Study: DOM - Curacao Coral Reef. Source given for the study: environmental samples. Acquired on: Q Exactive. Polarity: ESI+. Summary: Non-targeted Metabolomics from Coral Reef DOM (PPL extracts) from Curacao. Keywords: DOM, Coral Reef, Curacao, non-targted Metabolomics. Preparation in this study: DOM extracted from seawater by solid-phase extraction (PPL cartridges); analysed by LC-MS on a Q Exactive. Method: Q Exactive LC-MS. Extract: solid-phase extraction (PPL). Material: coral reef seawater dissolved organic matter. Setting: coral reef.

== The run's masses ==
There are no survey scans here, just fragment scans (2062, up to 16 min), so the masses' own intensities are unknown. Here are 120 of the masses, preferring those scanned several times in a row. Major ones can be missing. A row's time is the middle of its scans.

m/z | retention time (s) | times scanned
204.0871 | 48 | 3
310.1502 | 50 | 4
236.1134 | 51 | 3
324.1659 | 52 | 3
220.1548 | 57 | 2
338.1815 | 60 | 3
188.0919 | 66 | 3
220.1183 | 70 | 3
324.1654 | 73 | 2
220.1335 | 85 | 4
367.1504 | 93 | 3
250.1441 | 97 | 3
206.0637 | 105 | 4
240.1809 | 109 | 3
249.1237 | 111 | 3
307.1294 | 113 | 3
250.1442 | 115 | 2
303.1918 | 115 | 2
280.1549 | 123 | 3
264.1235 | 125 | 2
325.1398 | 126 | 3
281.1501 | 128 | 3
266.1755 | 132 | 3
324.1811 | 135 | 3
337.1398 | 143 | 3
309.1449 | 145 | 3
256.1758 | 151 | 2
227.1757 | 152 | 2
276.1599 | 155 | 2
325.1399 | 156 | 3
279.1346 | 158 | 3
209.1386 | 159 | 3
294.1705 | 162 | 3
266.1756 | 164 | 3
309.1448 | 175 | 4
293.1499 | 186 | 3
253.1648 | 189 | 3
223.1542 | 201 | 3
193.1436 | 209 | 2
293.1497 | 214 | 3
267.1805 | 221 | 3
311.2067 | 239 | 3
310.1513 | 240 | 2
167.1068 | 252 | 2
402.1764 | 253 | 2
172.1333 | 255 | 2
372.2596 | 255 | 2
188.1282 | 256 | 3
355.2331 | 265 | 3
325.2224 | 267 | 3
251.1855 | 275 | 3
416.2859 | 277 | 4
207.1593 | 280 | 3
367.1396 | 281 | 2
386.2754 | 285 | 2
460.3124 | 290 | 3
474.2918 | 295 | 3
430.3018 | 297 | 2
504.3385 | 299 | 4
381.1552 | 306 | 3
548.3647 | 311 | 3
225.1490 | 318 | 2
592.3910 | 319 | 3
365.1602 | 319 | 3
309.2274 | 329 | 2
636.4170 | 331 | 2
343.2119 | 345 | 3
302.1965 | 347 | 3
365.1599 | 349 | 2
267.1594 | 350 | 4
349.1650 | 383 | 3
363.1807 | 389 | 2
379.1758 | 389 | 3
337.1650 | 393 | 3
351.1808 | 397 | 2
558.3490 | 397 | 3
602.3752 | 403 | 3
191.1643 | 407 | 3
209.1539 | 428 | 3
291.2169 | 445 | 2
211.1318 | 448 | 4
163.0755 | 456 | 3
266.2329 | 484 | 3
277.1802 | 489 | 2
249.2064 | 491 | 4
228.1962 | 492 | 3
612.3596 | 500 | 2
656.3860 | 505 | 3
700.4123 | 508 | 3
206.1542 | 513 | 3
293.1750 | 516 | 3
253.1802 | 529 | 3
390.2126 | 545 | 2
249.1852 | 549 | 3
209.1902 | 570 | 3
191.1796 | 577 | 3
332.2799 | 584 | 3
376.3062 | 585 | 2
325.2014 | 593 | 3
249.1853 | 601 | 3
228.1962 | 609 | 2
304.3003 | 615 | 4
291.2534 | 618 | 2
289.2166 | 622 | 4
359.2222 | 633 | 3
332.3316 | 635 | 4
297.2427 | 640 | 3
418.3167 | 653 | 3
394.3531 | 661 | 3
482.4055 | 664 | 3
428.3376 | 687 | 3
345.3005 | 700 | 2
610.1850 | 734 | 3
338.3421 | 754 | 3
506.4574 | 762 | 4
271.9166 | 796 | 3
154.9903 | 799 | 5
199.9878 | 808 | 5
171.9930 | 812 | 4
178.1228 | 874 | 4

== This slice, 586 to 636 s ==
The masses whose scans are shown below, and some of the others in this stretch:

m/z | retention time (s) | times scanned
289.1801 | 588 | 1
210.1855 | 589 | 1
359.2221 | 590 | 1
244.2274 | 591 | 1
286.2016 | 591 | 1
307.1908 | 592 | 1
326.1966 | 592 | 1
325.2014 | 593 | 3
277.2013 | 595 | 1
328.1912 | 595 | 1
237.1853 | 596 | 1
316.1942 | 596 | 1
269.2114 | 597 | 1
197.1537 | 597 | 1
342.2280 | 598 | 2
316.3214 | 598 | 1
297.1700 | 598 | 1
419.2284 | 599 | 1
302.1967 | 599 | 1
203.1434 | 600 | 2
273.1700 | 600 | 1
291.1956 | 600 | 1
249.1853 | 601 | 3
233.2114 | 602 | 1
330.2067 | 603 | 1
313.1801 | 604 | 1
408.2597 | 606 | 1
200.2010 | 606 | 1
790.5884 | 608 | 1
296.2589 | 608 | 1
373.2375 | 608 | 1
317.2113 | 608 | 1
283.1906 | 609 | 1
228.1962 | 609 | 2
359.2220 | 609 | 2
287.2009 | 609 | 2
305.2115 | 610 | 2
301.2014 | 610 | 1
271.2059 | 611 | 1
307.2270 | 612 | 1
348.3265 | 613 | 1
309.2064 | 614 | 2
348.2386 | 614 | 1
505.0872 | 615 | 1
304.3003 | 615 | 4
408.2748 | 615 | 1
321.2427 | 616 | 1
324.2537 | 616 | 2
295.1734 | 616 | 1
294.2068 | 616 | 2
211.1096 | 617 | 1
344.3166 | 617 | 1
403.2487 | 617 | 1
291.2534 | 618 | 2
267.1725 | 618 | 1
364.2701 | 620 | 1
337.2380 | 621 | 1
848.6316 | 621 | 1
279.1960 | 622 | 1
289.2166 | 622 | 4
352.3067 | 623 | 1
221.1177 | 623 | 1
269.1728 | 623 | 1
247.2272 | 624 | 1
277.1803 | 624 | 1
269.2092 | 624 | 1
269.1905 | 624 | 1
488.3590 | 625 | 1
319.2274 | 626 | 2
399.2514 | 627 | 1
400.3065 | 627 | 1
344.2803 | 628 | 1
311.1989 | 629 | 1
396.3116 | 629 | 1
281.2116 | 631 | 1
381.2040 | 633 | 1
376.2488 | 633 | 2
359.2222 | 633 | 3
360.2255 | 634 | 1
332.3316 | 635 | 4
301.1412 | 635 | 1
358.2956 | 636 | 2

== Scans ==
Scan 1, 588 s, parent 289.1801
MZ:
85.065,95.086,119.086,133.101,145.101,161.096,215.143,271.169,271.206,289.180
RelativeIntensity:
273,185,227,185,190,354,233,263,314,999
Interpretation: Composition C18H25O3+; not identified further. Confidence 1.00.
Annotated peaks:
  289.180 precursor
  271.169 C18H23O2+ (H2O lost)
  215.143 C15H19O+ (C3H6O2 lost)
  161.096 C11H13O+
  145.101 C11H13+
  133.101 C10H13+
  119.086 C9H11+
  95.086 C7H11+
  85.065 C5H9O+

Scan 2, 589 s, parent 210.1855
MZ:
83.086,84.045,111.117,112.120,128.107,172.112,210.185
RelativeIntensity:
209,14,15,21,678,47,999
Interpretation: Composition C13H24NO+; not identified further. Confidence 1.00.
Annotated peaks:
  210.185 precursor
  128.107 C7H14NO+ (C6H10 lost)
  83.086 C6H11+

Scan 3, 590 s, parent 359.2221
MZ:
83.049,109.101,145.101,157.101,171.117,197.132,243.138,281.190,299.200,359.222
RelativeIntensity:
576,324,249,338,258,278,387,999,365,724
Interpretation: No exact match. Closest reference: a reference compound, CC(=O)OC1CC2(C)C(C(C)=O)CCC2C2CC=C3CC(=O)CCC3(C)C12 ([M+H]+ 373.2373), shifted by -14.0157 (-CH2). (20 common, 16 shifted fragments) Formula C22H30O4, [M+H]+. The scaffold is a hypothesis.
Annotated peaks:
  359.222 precursor
  299.200 C20H27O2+ (C2H4O2 lost)
  281.190 C20H25O+ (C2H6O3 lost)
  197.132 C15H17+
  171.117 C13H15+
  157.101 C12H13+
  145.101 C11H13+
  83.049 C5H7O+

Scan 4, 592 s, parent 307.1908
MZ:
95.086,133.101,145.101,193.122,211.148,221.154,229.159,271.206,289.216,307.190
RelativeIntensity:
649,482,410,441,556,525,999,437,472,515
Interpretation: Composition C18H27O4+; not identified further. Confidence 1.00.
Annotated peaks:
  307.190 precursor
  229.159 C16H21O+ (C2H6O3 lost)
  221.154 C14H21O2+ (C4H6O2 lost)
  211.148 C16H19+
  193.122 C12H17O2+
  145.101 C11H13+
  133.101 C10H13+
  95.086 C7H11+

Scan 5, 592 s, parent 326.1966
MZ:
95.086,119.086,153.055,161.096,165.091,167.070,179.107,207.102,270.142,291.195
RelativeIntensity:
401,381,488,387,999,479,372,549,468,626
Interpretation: C17H28NO5+; most likely C17H24O5 as [M+NH4]+. No structure assigned. Confidence 0.83.
Annotated peaks:
  207.102 C12H15O3+
  179.107 C11H15O2+
  167.070 C9H11O3+
  165.091 C10H13O2+
  161.096 C11H13O+
  153.055 C8H9O3+
  119.086 C9H11+
  95.086 C7H11+

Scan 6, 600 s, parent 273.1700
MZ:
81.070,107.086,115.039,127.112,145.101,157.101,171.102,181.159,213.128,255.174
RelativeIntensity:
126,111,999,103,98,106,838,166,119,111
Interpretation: Best ion formula, uncertain: C14H25O5+. Confidence 0.51.
Annotated peaks:
  181.159 C12H21O+ (C2H4O4 lost)
  171.102 C9H15O3+
  157.101 C12H13+
  145.101 C11H13+
  127.112 C8H15O+
  115.039 C5H7O3+
  107.086 C8H11+
  81.070 C6H9+

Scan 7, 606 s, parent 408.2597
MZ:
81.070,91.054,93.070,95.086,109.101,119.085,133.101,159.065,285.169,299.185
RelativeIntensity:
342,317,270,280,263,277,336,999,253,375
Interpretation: Ranked ion formulas (unconfirmed): C19H38NO8+ 0.86. If right, neutral C19H34O8, [M+NH4]+. Assuming C19H38NO8+: peaks explained: 299.185 C16H27O5+, 159.065 C7H11O4+, 133.101 C10H13+, 119.085 C9H11+, 109.101 C8H13+, 95.086 C7H11+, 93.070 C7H9+, 91.054 C7H7+, 81.070 C6H9+. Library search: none.

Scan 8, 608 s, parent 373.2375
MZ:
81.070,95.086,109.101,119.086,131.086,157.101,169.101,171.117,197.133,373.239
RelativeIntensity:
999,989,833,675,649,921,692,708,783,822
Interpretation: C23H33O4+; most likely C23H32O4 as [M+H]+. No structure assigned. Confidence 0.83.
Annotated peaks:
  373.239 precursor
  197.133 C15H17+
  171.117 C13H15+
  169.101 C13H13+
  157.101 C12H13+
  131.086 C10H11+
  119.086 C9H11+
  109.101 C8H13+
  95.086 C7H11+
  81.070 C6H9+
Ranked candidates for C23H32O4 [M+H]+:
  0.20 CC(=O)OC1CC2(C)C(C(C)=O)CCC2C2CC=C3CC(=O)CCC3(C)C12
  0.16 C=C1C2CC=C3C4(C)CCCC(C)(C(=O)OC)C4CCC3(C2)C1OC(C)=O
  0.12 Prorenoate, CC12CCC(=O)C=C1C1CC1C1C2CCC2(C)C1CCC2(O)CCC(=O)O
  0.04 COC(=O)C1(C)CCCC2(C)c3ccc(C(C)COC(C)=O)cc3CCC12
  0.48 not listed

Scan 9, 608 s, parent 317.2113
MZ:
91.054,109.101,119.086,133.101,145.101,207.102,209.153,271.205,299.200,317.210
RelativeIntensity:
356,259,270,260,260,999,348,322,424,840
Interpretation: Composition C20H29O3+; not identified further. Confidence 1.00.
Annotated peaks:
  317.210 precursor
  299.200 C20H27O2+ (H2O lost)
  271.205 C19H27O+ (CH2O2 lost)
  209.153 C13H21O2+
  207.102 C12H15O3+
  145.101 C11H13+
  133.101 C10H13+
  119.086 C9H11+
  109.101 C8H13+
  91.054 C7H7+

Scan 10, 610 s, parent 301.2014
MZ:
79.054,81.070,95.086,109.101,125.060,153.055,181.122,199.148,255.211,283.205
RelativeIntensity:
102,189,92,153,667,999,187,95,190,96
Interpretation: Best ion formula, uncertain: C16H29O5+. Confidence 0.57.
Annotated peaks:
  199.148 C15H19+
  181.122 C11H17O2+
  153.055 C8H9O3+
  125.060 C7H9O2+
  109.101 C8H13+
  95.086 C7H11+
  81.070 C6H9+
  79.054 C6H7+

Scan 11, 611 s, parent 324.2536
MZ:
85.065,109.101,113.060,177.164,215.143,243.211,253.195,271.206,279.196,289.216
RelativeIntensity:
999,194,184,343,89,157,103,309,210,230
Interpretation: Best ion formula, uncertain: C19H34NO3+. This ion alone may not settle the call. Confidence 0.63.
Annotated peaks:
  289.216 C19H29O2+ (H2O + NH3 lost)
  279.196 C17H27O3+ (C2H7N lost)
  271.206 C19H27O+ (2 H2O + NH3 lost)
  253.195 C19H25+
  243.211 C18H27+
  177.164 C13H21+
  113.060 C6H9O2+
  109.101 C8H13+
  85.065 C5H9O+

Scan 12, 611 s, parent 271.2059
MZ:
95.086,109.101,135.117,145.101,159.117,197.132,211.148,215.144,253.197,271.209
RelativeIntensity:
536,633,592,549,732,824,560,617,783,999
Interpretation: Composition C19H27O+; not identified further. Confidence 1.00. Class: Steroids and steroid derivatives.
Annotated peaks:
  215.144 C15H19O+ (C4H8 lost)
  211.148 C16H19+ (C3H8O lost)
  197.132 C15H17+ (C4H10O lost)
  159.117 C12H15+
  145.101 C11H13+
  135.117 C10H15+
  109.101 C8H13+
  95.086 C7H11+

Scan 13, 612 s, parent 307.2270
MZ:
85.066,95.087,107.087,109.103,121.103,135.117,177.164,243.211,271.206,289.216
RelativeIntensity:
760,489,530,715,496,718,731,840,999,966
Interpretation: Composition C19H31O3+; not identified further. Confidence 1.00.
Annotated peaks:
  289.216 C19H29O2+ (H2O lost)
  271.206 C19H27O+ (2 H2O lost)
  243.211 C18H27+ (CH2O2 + H2O lost)
  177.164 C13H21+
  135.117 C10H15+

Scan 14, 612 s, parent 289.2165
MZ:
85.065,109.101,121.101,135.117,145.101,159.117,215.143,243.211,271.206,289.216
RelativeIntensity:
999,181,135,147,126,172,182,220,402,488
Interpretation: Composition C19H29O2+; not identified further. Confidence 1.00.
Annotated peaks:
  289.216 precursor
  271.206 C19H27O+ (H2O lost)
  243.211 C18H27+ (CH2O2 lost)
  215.143 C15H19O+ (C4H10O lost)
  159.117 C12H15+
  145.101 C11H13+
  135.117 C10H15+
  121.101 C9H13+
  109.101 C8H13+
  85.065 C5H9O+

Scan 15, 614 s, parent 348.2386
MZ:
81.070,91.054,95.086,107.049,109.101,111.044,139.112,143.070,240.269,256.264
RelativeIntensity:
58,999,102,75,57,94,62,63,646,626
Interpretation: Best ion formula, uncertain: C17H34NO6+. Confidence 0.84.
Annotated peaks:
  143.070 C7H11O3+
  139.112 C9H15O+
  111.044 C6H7O2+
  109.101 C8H13+
  107.049 C7H7O+
  95.086 C7H11+
  91.054 C7H7+
  81.070 C6H9+

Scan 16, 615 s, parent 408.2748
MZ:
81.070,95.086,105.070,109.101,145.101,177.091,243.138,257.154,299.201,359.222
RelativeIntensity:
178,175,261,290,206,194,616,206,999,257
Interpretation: C23H38NO5+; most likely C23H34O5 as [M+NH4]+. No structure assigned. Confidence 1.00.
Annotated peaks:
  359.222 C22H31O4+
  299.201 C20H27O2+
  177.091 C11H13O2+
  145.101 C11H13+
  109.101 C8H13+
  105.070 C8H9+
  95.086 C7H11+
  81.070 C6H9+

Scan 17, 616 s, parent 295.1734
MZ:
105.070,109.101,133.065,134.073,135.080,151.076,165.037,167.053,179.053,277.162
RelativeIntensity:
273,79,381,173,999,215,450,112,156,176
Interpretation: Composition C17H27O2S+; not identified further. Confidence 0.91.
Annotated peaks:
  277.162 C17H25OS+ (H2O lost)
  179.053 C10H11OS+
  167.053 C9H11OS+
  165.037 C9H9OS+
  151.076 C9H11O2+
  135.080 C9H11O+
  134.073 C9H10O+•
  133.065 C9H9O+
  109.101 C8H13+
  105.070 C8H9+

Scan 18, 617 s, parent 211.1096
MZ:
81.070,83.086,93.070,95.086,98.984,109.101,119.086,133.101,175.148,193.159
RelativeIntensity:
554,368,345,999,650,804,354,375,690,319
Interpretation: C8H20O4P+; most likely C8H19O4P as [M+H]+. No structure assigned. Confidence 0.76.
Annotated peaks:
  109.101 C8H13+
  98.984 H4O4P+
  95.086 C7H11+
  93.070 C7H9+
  83.086 C6H11+
  81.070 C6H9+

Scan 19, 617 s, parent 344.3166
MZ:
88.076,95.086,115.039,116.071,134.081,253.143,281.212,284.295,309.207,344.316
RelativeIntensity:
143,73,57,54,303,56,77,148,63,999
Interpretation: C20H42NO3+; most likely C20H41NO3 as [M+H]+. No structure assigned. Confidence 0.78.
Annotated peaks:
  344.316 precursor
  284.295 C18H38NO+ (C2H4O2 lost)
  134.081 C5H12NO3+
  116.071 C5H10NO2+
  115.039 C5H7O3+
  95.086 C7H11+
  88.076 C4H10NO+

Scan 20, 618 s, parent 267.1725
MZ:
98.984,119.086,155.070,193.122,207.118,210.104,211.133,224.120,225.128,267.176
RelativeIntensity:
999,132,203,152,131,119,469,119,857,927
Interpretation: Fragments with one fitting formula: 119.086 C9H11+. No formula scored well. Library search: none.

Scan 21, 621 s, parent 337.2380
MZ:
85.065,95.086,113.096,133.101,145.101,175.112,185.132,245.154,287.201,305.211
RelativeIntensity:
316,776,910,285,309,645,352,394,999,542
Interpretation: Composition C20H33O4+; not identified further. Confidence 1.00.
Annotated peaks:
  305.211 C19H29O3+ (CH4O lost)
  287.201 C19H27O2+
  185.132 C14H17+
  175.112 C12H15O+
  145.101 C11H13+
  133.101 C10H13+
  113.096 C7H13O+
  95.086 C7H11+
  85.065 C5H9O+

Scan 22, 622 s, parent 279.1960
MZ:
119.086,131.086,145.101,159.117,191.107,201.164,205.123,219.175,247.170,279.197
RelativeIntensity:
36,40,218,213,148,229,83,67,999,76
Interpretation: Composition C17H27O3+; not identified further. Confidence 1.00.
Annotated peaks:
  279.197 precursor
  247.170 C16H23O2+ (CH4O lost)
  219.175 C15H23O+ (C2H4O2 lost)
  205.123 C13H17O2+ (C4H10O lost)
  201.164 C15H21+ (C2H6O3 lost)
  191.107 C12H15O2+ (C5H12O lost)
  159.117 C12H15+
  145.101 C11H13+

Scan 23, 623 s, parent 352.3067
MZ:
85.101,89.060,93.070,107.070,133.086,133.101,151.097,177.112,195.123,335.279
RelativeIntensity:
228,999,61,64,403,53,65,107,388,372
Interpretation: C18H42NO5+; most likely C18H38O5 as [M+NH4]+. No structure assigned. Confidence 0.97. Class: Organooxygen compounds.
Annotated peaks:
  335.279 C18H39O5+ (NH3 lost)
  195.123 C8H19O5+
  151.097 C6H15O4+
  133.101 C10H13+
  107.070 C4H11O3+
  93.070 C7H9+
  85.101 C6H13+
Ranked candidates for C18H38O5 [M+NH4]+:
  0.37 2-[2-[2-(2-decoxyethoxy)ethoxy]ethoxy]ethanol, CCCCCCCCCCOCCOCCOCCOCCO
  0.05 2-[2-[2-[2-(8-methylnonoxy)ethoxy]ethoxy]ethoxy]ethanol, CC(C)CCCCCCCOCCOCCOCCOCCO
  0.58 not listed

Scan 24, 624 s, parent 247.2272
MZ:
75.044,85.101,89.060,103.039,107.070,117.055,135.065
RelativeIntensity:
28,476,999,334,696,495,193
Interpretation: C14H31O3+; most likely C14H30O3 as [M+H]+. No structure assigned. Confidence 0.98.
Annotated peaks:
  107.070 C4H11O3+
  85.101 C6H13+
Ranked candidates for C14H30O3 [M+H]+:
  0.38 2-(2-decoxyethoxy)ethanol, CCCCCCCCCCOCCOCCO
  0.62 not listed

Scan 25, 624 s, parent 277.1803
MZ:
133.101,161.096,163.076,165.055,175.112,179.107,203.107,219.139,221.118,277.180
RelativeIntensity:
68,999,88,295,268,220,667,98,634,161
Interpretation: Composition C17H25O3+; not identified further. Confidence 1.00.
Annotated peaks:
  277.180 precursor
  221.118 C13H17O3+ (C4H8 lost)
  219.139 C14H19O2+ (C3H6O lost)
  203.107 C13H15O2+ (C4H10O lost)
  179.107 C11H15O2+ (C6H10O lost)
  175.112 C12H15O+
  165.055 C9H9O3+
  163.076 C10H11O2+
  161.096 C11H13O+
  133.101 C10H13+

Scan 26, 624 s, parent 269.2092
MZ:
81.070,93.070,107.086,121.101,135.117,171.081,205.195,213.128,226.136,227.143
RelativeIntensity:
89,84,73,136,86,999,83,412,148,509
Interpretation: Appears at about the same time as scan 24, and together they fit one molecule, C14H30O3, as [M+H]+ there and [M+Na]+ here. That would make the ion C14H30NaO3+.

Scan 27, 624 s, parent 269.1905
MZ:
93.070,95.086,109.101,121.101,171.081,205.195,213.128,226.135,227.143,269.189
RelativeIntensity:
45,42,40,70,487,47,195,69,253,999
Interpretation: Composition C19H25O+; not identified further. Confidence 0.99.
Annotated peaks:
  269.189 precursor
  227.143 C16H19O+ (C3H6 lost)
  226.135 C16H18O+•
  213.128 C15H17O+ (C4H8 lost)
  171.081 C12H11O+ (C7H14 lost)
  121.101 C9H13+
  109.101 C8H13+
  95.086 C7H11+
  93.070 C7H9+

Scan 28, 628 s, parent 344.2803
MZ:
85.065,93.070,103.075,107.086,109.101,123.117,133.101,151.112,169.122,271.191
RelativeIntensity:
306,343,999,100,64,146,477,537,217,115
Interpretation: Composition C19H38NO4+; not identified further. Confidence 0.97.
Annotated peaks:
  271.191 C15H27O4+ (C4H11N lost)
  169.122 C10H17O2+
  151.112 C10H15O+
  133.101 C10H13+
  123.117 C9H15+
  109.101 C8H13+
  107.086 C8H11+
  103.075 C5H11O2+
  93.070 C7H9+
  85.065 C5H9O+

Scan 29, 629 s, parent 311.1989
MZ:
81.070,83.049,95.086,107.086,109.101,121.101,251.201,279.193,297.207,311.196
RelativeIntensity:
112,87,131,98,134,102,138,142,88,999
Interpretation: Fragments with one fitting formula: 121.101 C9H13+, 109.101 C8H13+, 107.086 C8H11+, 95.086 C7H11+, 83.049 C5H7O+, 81.070 C6H9+. No formula scored well. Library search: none.

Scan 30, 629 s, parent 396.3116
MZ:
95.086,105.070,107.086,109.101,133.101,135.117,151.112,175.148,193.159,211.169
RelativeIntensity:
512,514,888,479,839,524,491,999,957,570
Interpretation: Composition C23H42NO4+; not identified further. Confidence 1.00.
Annotated peaks:
  211.169 C13H23O2+
  193.159 C13H21O+
  175.148 C13H19+
  151.112 C10H15O+
  135.117 C10H15+
  133.101 C10H13+
  109.101 C8H13+
  107.086 C8H11+
  105.070 C8H9+
  95.086 C7H11+

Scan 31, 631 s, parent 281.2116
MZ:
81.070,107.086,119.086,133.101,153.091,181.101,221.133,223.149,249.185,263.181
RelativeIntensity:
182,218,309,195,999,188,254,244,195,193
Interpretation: Composition C17H29O3+; not identified further. Confidence 0.99.
Annotated peaks:
  249.185 C16H25O2+ (CH4O lost)
  153.091 C9H13O2+
  133.101 C10H13+
  119.086 C9H11+
  107.086 C8H11+
  81.070 C6H9+

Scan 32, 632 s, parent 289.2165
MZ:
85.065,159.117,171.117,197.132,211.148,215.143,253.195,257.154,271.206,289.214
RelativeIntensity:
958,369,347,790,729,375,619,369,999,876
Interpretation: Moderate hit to Dehydroepiandrosterone, CC12CCC3C(CC=C4CC(O)CCC43C)C1CCC2=O; C19H28O2 as [M+H]+. The formula is firmer than the structure. Alternative with the same formula: androstanedione (CC12CCC3C(CCC4CC(=O)CCC43C)C1CCC2=O). Class: Lipids and lipid-like molecules > Steroids and steroid derivatives.
Annotated peaks:
  289.214 precursor
  271.206 C19H27O+ (H2O lost)
  253.195 C19H25+ (2 H2O lost)
  215.143 C15H19O+ (C4H10O lost)
  211.148 C16H19+
  171.117 C13H15+
  159.117 C12H15+

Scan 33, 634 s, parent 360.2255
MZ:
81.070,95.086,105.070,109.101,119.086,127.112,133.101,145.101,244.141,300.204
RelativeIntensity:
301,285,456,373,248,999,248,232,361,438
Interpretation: Composition C22H31O4+; not identified further. What was isolated is the M+1 isotope of that ion. Confidence 0.98.

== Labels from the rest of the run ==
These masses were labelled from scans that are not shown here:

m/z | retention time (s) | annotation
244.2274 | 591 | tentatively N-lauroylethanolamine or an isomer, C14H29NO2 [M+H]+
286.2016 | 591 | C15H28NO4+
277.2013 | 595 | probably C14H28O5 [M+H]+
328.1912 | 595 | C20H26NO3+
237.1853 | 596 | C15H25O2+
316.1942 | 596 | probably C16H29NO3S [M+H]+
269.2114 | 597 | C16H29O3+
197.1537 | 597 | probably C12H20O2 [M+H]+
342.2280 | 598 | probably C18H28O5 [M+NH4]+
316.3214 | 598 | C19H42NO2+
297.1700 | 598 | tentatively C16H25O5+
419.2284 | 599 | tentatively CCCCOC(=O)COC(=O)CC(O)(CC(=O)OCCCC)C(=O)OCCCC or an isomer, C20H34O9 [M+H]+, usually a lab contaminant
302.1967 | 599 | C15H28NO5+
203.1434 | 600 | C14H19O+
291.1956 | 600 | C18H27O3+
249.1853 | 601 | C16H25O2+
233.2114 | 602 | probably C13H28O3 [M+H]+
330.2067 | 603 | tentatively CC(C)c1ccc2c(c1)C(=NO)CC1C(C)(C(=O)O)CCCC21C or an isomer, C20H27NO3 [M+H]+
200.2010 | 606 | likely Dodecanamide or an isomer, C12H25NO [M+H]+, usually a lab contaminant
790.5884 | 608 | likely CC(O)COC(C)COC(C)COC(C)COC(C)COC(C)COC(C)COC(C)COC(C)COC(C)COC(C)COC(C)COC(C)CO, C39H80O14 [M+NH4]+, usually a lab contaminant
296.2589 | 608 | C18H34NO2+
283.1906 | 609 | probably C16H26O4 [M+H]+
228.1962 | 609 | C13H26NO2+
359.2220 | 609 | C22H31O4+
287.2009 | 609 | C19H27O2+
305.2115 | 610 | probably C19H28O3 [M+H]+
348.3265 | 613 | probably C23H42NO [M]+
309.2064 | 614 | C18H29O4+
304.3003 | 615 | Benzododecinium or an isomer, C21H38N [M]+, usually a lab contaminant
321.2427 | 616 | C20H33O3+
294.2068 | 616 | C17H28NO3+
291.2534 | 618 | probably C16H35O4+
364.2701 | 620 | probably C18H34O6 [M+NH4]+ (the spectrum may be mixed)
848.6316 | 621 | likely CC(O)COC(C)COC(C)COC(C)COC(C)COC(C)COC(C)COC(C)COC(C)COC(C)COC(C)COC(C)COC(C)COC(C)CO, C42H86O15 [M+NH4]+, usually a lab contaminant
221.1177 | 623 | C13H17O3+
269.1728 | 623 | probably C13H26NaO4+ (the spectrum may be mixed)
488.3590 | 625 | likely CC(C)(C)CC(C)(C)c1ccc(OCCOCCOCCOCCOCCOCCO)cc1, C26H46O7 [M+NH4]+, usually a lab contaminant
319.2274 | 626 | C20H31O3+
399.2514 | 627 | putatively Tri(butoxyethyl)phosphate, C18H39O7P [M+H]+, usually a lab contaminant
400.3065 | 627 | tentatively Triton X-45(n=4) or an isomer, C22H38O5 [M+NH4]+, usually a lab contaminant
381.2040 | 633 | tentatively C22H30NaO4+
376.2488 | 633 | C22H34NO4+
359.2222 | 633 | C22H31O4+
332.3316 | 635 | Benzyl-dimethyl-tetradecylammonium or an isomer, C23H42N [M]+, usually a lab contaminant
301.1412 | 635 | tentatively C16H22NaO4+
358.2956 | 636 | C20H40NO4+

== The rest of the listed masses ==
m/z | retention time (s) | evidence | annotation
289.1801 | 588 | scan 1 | C18H25O3+
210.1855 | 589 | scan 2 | C13H24NO+
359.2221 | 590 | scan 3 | probably C22H30O4 [M+H]+
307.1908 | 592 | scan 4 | C18H27O4+
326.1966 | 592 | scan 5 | probably C17H24O5 [M+NH4]+
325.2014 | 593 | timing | probably [M+H]+ of the molecule that gives 342.2280 (C18H28O5)
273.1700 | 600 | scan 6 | tentatively C14H25O5+
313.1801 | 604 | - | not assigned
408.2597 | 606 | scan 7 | not assigned
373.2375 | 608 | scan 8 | probably C23H32O4 [M+H]+
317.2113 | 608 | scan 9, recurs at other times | C20H29O3+ (perhaps background, or a peak's tail)
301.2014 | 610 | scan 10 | tentatively C16H29O5+
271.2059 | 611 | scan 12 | C19H27O+
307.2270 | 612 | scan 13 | C19H31O3+
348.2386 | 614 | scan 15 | tentatively C17H34NO6+
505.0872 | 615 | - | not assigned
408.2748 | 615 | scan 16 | probably C23H34O5 [M+NH4]+
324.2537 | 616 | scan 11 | tentatively C19H34NO3+
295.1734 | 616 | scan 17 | C17H27O2S+
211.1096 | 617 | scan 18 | probably C8H19O4P [M+H]+
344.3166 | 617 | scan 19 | probably C20H41NO3 [M+H]+
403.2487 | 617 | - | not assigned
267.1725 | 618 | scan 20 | not assigned
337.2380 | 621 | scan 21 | C20H33O4+
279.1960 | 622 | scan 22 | C17H27O3+
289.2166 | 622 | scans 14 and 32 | tentatively Dehydroepiandrosterone or an isomer, C19H28O2 [M+H]+
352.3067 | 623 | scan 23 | probably C18H38O5 [M+NH4]+
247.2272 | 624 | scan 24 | probably C14H30O3 [M+H]+
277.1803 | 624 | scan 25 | C17H25O3+
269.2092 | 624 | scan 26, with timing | probably [M+Na]+ of the molecule that gives 247.2272 (C14H30O3)
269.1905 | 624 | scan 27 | C19H25O+
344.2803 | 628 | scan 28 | C19H38NO4+
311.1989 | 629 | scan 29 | not assigned
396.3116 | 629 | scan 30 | C23H42NO4+
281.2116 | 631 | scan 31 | C17H29O3+
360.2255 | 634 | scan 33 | perhaps an isotope peak of C22H31O4+

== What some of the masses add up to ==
- At 598 s, 2 masses probably come from one molecule, C18H28O5: 342.2280 [M+NH4]+ and 325.2014 [M+H]+.
- At 624 s, 2 masses probably come from one molecule, C14H30O3: 247.2272 [M+H]+ and 269.2092 [M+Na]+.